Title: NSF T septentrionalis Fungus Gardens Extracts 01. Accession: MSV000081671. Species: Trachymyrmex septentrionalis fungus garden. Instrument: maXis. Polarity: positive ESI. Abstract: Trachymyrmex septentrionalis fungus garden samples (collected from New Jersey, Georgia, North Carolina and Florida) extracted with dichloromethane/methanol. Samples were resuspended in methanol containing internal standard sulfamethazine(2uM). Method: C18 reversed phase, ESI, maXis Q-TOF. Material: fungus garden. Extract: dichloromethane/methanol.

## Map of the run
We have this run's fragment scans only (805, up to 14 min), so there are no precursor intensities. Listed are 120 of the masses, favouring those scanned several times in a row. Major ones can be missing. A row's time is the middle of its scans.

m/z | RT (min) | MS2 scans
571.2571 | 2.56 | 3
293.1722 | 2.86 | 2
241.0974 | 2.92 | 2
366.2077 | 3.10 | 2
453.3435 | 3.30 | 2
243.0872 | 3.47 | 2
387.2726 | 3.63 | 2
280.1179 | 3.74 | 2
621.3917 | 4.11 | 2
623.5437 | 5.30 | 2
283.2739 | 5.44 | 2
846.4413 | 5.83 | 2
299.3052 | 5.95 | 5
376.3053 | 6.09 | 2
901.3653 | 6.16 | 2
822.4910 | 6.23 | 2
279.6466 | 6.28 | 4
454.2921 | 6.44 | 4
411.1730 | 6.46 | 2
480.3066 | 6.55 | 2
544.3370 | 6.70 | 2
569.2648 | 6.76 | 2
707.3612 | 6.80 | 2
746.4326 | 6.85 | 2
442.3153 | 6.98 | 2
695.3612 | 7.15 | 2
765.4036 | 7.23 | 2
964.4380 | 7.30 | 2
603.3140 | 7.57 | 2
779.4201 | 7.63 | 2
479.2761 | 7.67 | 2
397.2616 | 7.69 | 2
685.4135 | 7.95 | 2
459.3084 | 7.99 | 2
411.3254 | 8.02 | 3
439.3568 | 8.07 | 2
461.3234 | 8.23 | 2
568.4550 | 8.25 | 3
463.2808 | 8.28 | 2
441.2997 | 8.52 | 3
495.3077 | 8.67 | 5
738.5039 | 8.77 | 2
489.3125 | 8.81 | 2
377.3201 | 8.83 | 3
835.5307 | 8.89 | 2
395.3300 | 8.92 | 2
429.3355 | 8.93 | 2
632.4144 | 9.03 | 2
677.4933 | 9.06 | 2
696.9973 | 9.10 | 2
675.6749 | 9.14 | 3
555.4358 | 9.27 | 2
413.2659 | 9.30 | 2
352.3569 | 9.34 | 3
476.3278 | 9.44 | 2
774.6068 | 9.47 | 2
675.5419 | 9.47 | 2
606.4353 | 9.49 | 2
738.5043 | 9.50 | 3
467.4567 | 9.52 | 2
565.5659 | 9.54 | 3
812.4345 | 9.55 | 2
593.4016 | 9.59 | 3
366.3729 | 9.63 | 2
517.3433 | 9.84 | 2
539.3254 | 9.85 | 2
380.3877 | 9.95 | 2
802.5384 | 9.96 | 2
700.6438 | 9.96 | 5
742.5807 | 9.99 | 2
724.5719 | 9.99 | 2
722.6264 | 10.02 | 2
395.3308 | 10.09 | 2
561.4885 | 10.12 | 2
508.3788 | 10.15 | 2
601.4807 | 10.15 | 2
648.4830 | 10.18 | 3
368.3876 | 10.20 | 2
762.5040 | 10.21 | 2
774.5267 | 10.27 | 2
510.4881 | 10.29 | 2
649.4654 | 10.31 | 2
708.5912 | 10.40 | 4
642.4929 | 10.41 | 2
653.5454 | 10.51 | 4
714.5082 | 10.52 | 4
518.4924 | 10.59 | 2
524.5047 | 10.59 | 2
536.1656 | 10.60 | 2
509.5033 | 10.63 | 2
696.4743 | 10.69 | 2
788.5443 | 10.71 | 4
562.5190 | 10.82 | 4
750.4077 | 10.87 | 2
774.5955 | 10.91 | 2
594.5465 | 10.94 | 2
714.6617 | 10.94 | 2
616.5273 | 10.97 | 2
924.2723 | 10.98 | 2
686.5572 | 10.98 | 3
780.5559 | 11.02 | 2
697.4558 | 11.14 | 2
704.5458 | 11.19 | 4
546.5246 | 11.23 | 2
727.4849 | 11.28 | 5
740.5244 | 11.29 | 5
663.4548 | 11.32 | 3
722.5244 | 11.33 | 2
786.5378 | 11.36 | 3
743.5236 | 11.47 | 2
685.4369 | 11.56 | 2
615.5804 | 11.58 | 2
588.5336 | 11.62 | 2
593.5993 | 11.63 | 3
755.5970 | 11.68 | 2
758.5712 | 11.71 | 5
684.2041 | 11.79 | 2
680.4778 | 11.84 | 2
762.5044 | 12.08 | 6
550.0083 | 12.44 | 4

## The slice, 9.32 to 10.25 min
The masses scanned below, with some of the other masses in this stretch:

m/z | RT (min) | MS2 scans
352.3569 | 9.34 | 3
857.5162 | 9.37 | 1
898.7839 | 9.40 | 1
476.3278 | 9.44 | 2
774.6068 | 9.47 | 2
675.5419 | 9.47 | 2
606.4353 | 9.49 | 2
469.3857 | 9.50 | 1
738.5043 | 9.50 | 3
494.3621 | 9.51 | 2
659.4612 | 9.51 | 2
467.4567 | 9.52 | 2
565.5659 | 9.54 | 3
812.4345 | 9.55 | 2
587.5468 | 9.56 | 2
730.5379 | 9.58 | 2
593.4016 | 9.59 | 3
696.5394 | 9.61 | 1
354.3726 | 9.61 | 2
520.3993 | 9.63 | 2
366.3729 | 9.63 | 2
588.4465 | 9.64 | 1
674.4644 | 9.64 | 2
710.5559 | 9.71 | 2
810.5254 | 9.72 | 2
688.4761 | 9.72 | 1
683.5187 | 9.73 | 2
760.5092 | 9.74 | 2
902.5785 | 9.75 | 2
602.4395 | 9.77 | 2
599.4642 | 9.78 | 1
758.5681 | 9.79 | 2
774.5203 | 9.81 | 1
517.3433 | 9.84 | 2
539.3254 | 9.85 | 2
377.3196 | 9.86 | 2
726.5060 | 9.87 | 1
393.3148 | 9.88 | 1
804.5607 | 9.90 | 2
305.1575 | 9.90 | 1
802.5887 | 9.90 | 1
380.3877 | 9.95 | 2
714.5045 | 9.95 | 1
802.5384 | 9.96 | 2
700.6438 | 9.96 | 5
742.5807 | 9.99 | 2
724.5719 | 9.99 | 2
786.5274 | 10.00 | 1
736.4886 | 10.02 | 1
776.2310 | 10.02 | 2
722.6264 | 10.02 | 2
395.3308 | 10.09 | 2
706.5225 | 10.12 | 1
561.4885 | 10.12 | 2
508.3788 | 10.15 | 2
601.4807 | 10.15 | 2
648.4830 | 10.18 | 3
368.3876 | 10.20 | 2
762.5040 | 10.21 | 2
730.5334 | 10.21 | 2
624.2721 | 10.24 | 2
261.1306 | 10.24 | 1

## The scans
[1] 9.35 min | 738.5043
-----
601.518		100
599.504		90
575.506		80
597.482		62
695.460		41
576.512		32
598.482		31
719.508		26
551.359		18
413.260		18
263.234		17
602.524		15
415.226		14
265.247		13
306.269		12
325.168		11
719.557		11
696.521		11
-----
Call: Ion formula probably C39H74NNaO8P+. Confidence 0.58. Class: Glycerophospholipids.
Peak assignments: 695.460 C37H69NaO8P+; 601.518 C37H70NaO4+; 597.482 C37H66NaO4+; 263.234 C16H32NaO+

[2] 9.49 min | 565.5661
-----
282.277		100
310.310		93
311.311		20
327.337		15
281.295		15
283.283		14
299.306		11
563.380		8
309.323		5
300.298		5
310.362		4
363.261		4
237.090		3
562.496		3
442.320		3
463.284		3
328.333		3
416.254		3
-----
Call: Ion formula C36H73N2O2+; adduct and structure open. A better scan would help confirm this.

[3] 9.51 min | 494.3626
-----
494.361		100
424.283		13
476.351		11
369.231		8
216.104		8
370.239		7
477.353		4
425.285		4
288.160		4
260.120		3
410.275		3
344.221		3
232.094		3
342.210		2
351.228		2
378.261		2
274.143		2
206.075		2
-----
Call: Ion formula probably C32H48NO3+.

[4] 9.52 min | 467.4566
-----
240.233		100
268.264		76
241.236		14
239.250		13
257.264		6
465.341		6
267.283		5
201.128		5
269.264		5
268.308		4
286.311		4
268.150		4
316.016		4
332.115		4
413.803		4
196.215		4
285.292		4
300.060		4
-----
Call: C29H59N2O2+; most likely C29H58N2O2 as [M+H]+. No structure assigned. Confidence 0.92. Class: Fatty Acyls.
Peak assignments: 286.311 C18H40NO+; 268.264 C17H34NO+; 240.233 C15H30NO+

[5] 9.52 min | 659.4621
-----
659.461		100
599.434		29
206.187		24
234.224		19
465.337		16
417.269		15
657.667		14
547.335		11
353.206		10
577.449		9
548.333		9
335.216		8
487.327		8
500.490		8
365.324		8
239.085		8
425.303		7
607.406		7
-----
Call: Ion formula probably C36H64N2NaO7+. A better scan would help confirm this.

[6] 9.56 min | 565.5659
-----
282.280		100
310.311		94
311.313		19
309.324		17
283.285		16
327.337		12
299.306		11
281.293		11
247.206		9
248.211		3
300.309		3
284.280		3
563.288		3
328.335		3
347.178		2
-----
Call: [M+H]+ of C36H72N2O2; probably N-[2-(hexadecanoylamino)ethyl]octadecanamide, CCCCCCCCCCCCCCCCCC(=O)NCCNC(=O)CCCCCCCCCCCCCCC or a near isomer. Confidence 0.74. Class: Fatty Acyls. A better scan would help confirm this.
Peak assignments: 327.337 C20H43N2O+; 310.311 C20H40NO+; 299.306 C18H39N2O+; 282.280 C18H36NO+; 247.206 C17H27O+

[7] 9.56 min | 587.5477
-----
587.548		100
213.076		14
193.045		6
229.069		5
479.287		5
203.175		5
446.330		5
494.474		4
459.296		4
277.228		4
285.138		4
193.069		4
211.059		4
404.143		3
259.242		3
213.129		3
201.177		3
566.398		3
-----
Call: Elutes with scan 6, and together they fit one molecule, C36H72N2O2, as [M+H]+ there and [M+Na]+ here. So this ion is probably C36H72N2NaO2+.

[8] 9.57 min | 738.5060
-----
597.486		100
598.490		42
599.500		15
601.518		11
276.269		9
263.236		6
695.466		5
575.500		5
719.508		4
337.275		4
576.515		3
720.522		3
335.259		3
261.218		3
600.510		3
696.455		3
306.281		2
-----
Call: Ion formula C41H73NO8P+; adduct and structure open.

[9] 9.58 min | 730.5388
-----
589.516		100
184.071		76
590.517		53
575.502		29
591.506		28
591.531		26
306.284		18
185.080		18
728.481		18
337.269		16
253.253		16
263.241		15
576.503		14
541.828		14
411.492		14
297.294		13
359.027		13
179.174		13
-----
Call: Ion formula C40H77NO8P+; adduct and structure open.

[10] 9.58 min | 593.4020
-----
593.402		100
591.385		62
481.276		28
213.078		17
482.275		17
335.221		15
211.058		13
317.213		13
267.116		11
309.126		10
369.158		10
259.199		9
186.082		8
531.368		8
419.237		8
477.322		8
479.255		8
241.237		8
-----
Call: Ion formula probably C32H58NaO8+. A better scan would help confirm this.

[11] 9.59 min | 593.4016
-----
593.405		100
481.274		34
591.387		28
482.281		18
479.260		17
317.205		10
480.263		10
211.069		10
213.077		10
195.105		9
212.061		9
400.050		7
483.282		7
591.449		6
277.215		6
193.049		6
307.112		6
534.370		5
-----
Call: Ion formula probably C32H58NaO8+. A better scan would help confirm this.

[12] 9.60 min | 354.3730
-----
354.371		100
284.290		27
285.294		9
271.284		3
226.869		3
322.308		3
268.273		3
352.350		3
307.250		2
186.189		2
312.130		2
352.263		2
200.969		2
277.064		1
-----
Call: Ion formula C23H48NO+; adduct and structure open.

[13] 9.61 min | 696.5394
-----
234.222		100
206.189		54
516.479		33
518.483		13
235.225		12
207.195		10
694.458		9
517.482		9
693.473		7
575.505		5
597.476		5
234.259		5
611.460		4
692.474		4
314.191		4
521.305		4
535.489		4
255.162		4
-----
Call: C40H74NO8+; most likely C40H73NO8 as [M+H]+. No structure assigned. Confidence 0.93. Class: Sphingolipids.
Peak assignments: 575.505 C37H67O4+; 518.483 C38H62+•; 516.479 C34H62NO2+; 234.222 C16H28N+

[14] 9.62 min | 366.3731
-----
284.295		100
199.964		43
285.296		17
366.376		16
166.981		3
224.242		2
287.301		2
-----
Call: C24H48NO+; most likely C24H47NO as [M+H]+. No structure assigned. Confidence 0.93.
Structure candidates for C24H47NO [M+H]+, most likely first: N-cyclohexyloctadecanamide, CCCCCCCCCCCCCCCCCC(=O)NC1CCCCC1 (47%); something else (53%)
Peak assignments: 366.376 C24H48NO+ (precursor); 284.295 C18H38NO+

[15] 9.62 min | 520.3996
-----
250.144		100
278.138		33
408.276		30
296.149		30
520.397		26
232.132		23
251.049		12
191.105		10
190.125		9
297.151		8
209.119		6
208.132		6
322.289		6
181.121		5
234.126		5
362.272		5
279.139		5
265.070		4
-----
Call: Ion formula probably C31H54NO5+. A better scan would help confirm this. Confidence 0.79.
Peak assignments: 520.397 C31H54NO5+ (precursor); 408.276 C23H38NO5+; 296.149 C15H22NO5+; 278.138 C15H20NO4+; 250.144 C14H20NO3+

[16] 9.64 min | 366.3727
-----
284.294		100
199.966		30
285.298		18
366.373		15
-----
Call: C24H48NO+; most likely C24H47NO as [M+H]+. No structure assigned. Confidence 0.94.
Structure candidates for C24H47NO [M+H]+, most likely first: N-cyclohexyloctadecanamide, CCCCCCCCCCCCCCCCCC(=O)NC1CCCCC1 (47%); something else (53%)
Peak assignments: 366.373 C24H48NO+ (precursor); 284.294 C18H38NO+

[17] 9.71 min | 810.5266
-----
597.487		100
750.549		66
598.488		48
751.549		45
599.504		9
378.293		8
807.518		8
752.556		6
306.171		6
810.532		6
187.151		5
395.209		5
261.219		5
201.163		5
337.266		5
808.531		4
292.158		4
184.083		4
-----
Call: Ion formula probably C44H77NO10P+. Confidence 0.65.
Peak assignments: 810.532 C44H77NO10P+ (precursor); 599.504 C39H67O4+; 306.171 C17H24NO4+; 201.163 C15H21+

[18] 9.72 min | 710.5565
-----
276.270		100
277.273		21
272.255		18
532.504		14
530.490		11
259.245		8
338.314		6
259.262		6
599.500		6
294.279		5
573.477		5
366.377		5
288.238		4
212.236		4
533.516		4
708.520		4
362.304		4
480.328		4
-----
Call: Ion formula C41H76NO8+; adduct and structure open.

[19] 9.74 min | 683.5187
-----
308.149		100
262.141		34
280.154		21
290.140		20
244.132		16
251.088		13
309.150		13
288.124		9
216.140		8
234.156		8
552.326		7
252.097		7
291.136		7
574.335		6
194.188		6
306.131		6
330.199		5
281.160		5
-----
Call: Ion formula probably C38H71N2O8+. This ion alone may not settle the call. Confidence 0.73.
Peak assignments: 308.149 C16H22NO5+; 291.136 C20H19O2+; 290.140 C16H20NO4+; 288.124 C16H18NO4+; 280.154 C15H22NO4+; 251.088 C8H15N2O7+

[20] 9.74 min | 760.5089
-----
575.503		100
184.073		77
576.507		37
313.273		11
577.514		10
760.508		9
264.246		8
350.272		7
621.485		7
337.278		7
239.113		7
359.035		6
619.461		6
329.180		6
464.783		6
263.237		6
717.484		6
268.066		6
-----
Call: phosphatidylserine; PS 34:2; C40H74NO10P; [M+H]+. Sum composition; the individual chains are not resolved.
Peak assignments: 760.508 C40H75NO10P+ (precursor); 621.485 C34H70O7P+; 575.503 C37H67O4+; 313.273 C19H37O3+; 263.237 C18H31O+; 239.113 C9H19O7+

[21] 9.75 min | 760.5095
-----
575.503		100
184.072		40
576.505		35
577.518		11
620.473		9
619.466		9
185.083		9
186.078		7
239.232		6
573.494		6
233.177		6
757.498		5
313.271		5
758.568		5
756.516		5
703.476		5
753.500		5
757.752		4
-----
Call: [M+H]+ of PS 34:2, C40H74NO10P (rule-based lipid annotation). Only the total of carbons and double bonds is known.
Peak assignments: 577.518 C37H69O4+; 575.503 C37H67O4+

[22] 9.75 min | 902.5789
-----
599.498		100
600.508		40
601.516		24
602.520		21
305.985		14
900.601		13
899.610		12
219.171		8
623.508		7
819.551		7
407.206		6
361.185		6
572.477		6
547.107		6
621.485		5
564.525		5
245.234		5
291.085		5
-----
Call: Ion formula C47H85NO13P+; adduct and structure open. A better scan would help confirm this.

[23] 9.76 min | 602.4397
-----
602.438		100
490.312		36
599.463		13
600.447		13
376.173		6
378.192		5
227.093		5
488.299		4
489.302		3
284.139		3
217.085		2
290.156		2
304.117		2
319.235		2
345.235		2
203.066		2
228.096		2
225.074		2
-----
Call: Ion formula probably C34H61NNaO6+. A better scan would help confirm this. Confidence 0.80.
Peak assignments: 602.438 C34H61NNaO6+ (precursor); 490.312 C26H45NNaO6+; 488.299 C26H43NNaO6+; 376.173 C18H27NNaO6+; 290.156 C11H25NNaO6+; 225.074 C9H14NaO5+; 217.085 C13H13O3+

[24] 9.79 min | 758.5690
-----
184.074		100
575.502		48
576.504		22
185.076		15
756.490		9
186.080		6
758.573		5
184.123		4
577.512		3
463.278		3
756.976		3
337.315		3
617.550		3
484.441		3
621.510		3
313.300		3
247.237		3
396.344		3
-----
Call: Fragments are those of a phosphatidylcholine. Mass fits PC 34:2, C42H80NO8P, as [M+H]+.
Peak assignments: 758.573 C42H81NO8P+ (precursor); 575.502 C37H67O4+; 184.074 C5H15NO4P+

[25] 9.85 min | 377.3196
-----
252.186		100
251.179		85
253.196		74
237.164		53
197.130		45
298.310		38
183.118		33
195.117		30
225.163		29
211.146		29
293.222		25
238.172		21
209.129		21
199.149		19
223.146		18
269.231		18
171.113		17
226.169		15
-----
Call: Ion formula probably C28H41+. A better scan would help confirm this.

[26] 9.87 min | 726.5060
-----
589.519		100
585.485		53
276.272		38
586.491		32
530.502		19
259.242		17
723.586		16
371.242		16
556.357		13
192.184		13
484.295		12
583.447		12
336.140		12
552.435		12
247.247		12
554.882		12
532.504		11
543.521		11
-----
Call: Fragments are those of a phosphatidylethanolamine. Mass fits PE 35:4, C40H72NO8P, as [M+H]+. Only the total of carbons and double bonds is known.
Peak assignments: 589.519 C38H69O4+; 585.485 C38H65O4+; 583.447 C34H64O5P+; 484.295 C26H45O6P+•; 259.242 C19H31+

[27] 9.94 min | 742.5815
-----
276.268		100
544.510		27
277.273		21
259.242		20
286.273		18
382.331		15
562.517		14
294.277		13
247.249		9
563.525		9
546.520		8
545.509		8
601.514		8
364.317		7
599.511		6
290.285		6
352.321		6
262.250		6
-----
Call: [M+H]+ of HexCer 36:2;O3, C42H79NO9. Confidence 0.93.
Peak assignments: 562.517 C36H68NO3+; 545.509 C40H65+; 544.510 C36H66NO2+; 382.331 C23H44NO3+; 352.321 C22H42NO2+; 290.285 C20H36N+; 286.273 C17H36NO2+; 276.268 C19H34N+; 259.242 C19H31+

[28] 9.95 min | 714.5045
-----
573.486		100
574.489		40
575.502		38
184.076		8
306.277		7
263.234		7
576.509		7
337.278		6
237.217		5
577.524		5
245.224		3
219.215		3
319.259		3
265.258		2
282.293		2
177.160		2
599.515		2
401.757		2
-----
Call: Ion formula C39H73NO8P+; adduct and structure open. Confidence 0.99. Class: Glycerophospholipids.
Peak assignments: 575.502 C37H67O4+; 573.486 C37H65O4+; 184.076 C12H10NO+

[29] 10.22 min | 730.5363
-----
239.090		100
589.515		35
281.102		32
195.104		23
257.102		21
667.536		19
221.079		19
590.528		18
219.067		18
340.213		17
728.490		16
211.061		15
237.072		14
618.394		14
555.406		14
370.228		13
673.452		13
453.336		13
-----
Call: PE 35:2, C40H76NO8P, [M+H]+; phosphatidylethanolamine by its class-specific fragments. Sum composition; the individual chains are not resolved.
Peak assignments: 590.528 C34H73NO4P+; 555.406 C31H58NO5P+•; 453.336 C26H48NO3P+•; 340.213 C18H30NO5+; 239.090 C12H15O5+; 219.067 C15H9NO+•; 211.061 C10H11O5+; 195.104 C14H13N+•

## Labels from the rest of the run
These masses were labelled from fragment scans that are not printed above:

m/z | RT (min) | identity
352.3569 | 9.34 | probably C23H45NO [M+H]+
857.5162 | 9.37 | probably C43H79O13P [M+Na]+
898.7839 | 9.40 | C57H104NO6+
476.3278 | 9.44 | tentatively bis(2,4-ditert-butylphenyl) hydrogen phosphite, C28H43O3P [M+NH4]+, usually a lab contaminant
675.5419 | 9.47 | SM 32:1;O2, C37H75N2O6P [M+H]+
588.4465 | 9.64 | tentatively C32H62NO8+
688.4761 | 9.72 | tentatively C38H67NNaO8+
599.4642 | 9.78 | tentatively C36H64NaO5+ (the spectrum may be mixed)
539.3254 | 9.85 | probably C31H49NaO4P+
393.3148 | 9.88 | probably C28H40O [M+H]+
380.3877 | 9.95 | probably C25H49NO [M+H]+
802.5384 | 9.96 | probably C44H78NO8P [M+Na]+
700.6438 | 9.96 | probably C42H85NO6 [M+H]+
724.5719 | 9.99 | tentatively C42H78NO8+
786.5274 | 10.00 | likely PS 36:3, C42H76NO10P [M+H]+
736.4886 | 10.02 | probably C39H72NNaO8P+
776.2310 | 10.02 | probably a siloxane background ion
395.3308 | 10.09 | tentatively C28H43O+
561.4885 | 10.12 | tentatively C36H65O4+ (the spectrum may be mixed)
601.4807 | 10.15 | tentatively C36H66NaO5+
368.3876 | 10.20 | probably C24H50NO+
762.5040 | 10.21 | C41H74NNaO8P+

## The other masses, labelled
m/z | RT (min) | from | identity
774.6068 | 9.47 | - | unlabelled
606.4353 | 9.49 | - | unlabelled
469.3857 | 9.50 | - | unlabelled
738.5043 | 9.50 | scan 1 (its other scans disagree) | tentatively C39H74NNaO8P+
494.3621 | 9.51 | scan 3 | tentatively C32H48NO3+
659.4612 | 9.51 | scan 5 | tentatively C36H64N2NaO7+
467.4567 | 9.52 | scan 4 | probably C29H58N2O2 [M+H]+
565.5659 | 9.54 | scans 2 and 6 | likely N-[2-(hexadecanoylamino)ethyl]octadecanamide or an isomer, C36H72N2O2 [M+H]+, usually a lab contaminant
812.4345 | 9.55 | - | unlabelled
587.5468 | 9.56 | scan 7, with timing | probably [M+Na]+ of the molecule that gives 565.5659 (likely N-[2-(hexadecanoylamino)ethyl]octadecanamide or an isomer), usually a lab contaminant
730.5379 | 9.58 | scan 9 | probably C40H77NO8P+
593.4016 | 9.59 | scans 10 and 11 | tentatively C32H58NaO8+
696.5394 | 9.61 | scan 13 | probably C40H73NO8 [M+H]+
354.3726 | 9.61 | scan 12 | probably C23H48NO+
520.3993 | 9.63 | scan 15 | tentatively C31H54NO5+
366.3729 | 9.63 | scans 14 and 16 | probably C24H47NO [M+H]+
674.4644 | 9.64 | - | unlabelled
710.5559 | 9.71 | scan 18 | probably C41H76NO8+
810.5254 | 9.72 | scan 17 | tentatively C44H77NO10P+
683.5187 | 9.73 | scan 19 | tentatively C38H71N2O8+
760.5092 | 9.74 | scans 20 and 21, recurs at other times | PS 34:2, C40H74NO10P [M+H]+ (perhaps background, or a peak's tail)
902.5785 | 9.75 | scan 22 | probably C47H85NO13P+
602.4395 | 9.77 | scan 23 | tentatively C34H61NNaO6+
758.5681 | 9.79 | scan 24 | PC 34:2, C42H80NO8P [M+H]+
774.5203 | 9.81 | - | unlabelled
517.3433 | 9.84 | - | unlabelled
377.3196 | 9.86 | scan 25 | tentatively C28H41+
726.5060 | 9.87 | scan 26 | PE 35:4, C40H72NO8P [M+H]+
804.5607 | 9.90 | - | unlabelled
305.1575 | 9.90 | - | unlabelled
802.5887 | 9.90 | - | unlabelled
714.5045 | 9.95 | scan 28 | C39H73NO8P+
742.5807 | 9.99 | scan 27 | HexCer 36:2;O3, C42H79NO9 [M+H]+
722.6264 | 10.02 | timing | probably [M+Na]+ of the molecule that gives 700.6438 (C42H85NO6)
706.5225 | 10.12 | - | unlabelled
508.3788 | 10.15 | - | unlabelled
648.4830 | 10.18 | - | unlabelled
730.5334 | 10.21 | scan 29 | PE 35:2, C40H76NO8P [M+H]+
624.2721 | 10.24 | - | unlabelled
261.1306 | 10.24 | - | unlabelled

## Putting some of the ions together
- At 9.54 min, 2 masses probably come from one molecule, likely N-[2-(hexadecanoylamino)ethyl]octadecanamide or an isomer (C36H72N2O2), usually a lab contaminant: 565.5659 [M+H]+ and 587.5468 [M+Na]+.
- At 9.96 min, 2 masses probably come from one molecule, C42H85NO6: 700.6438 [M+H]+ and 722.6264 [M+Na]+.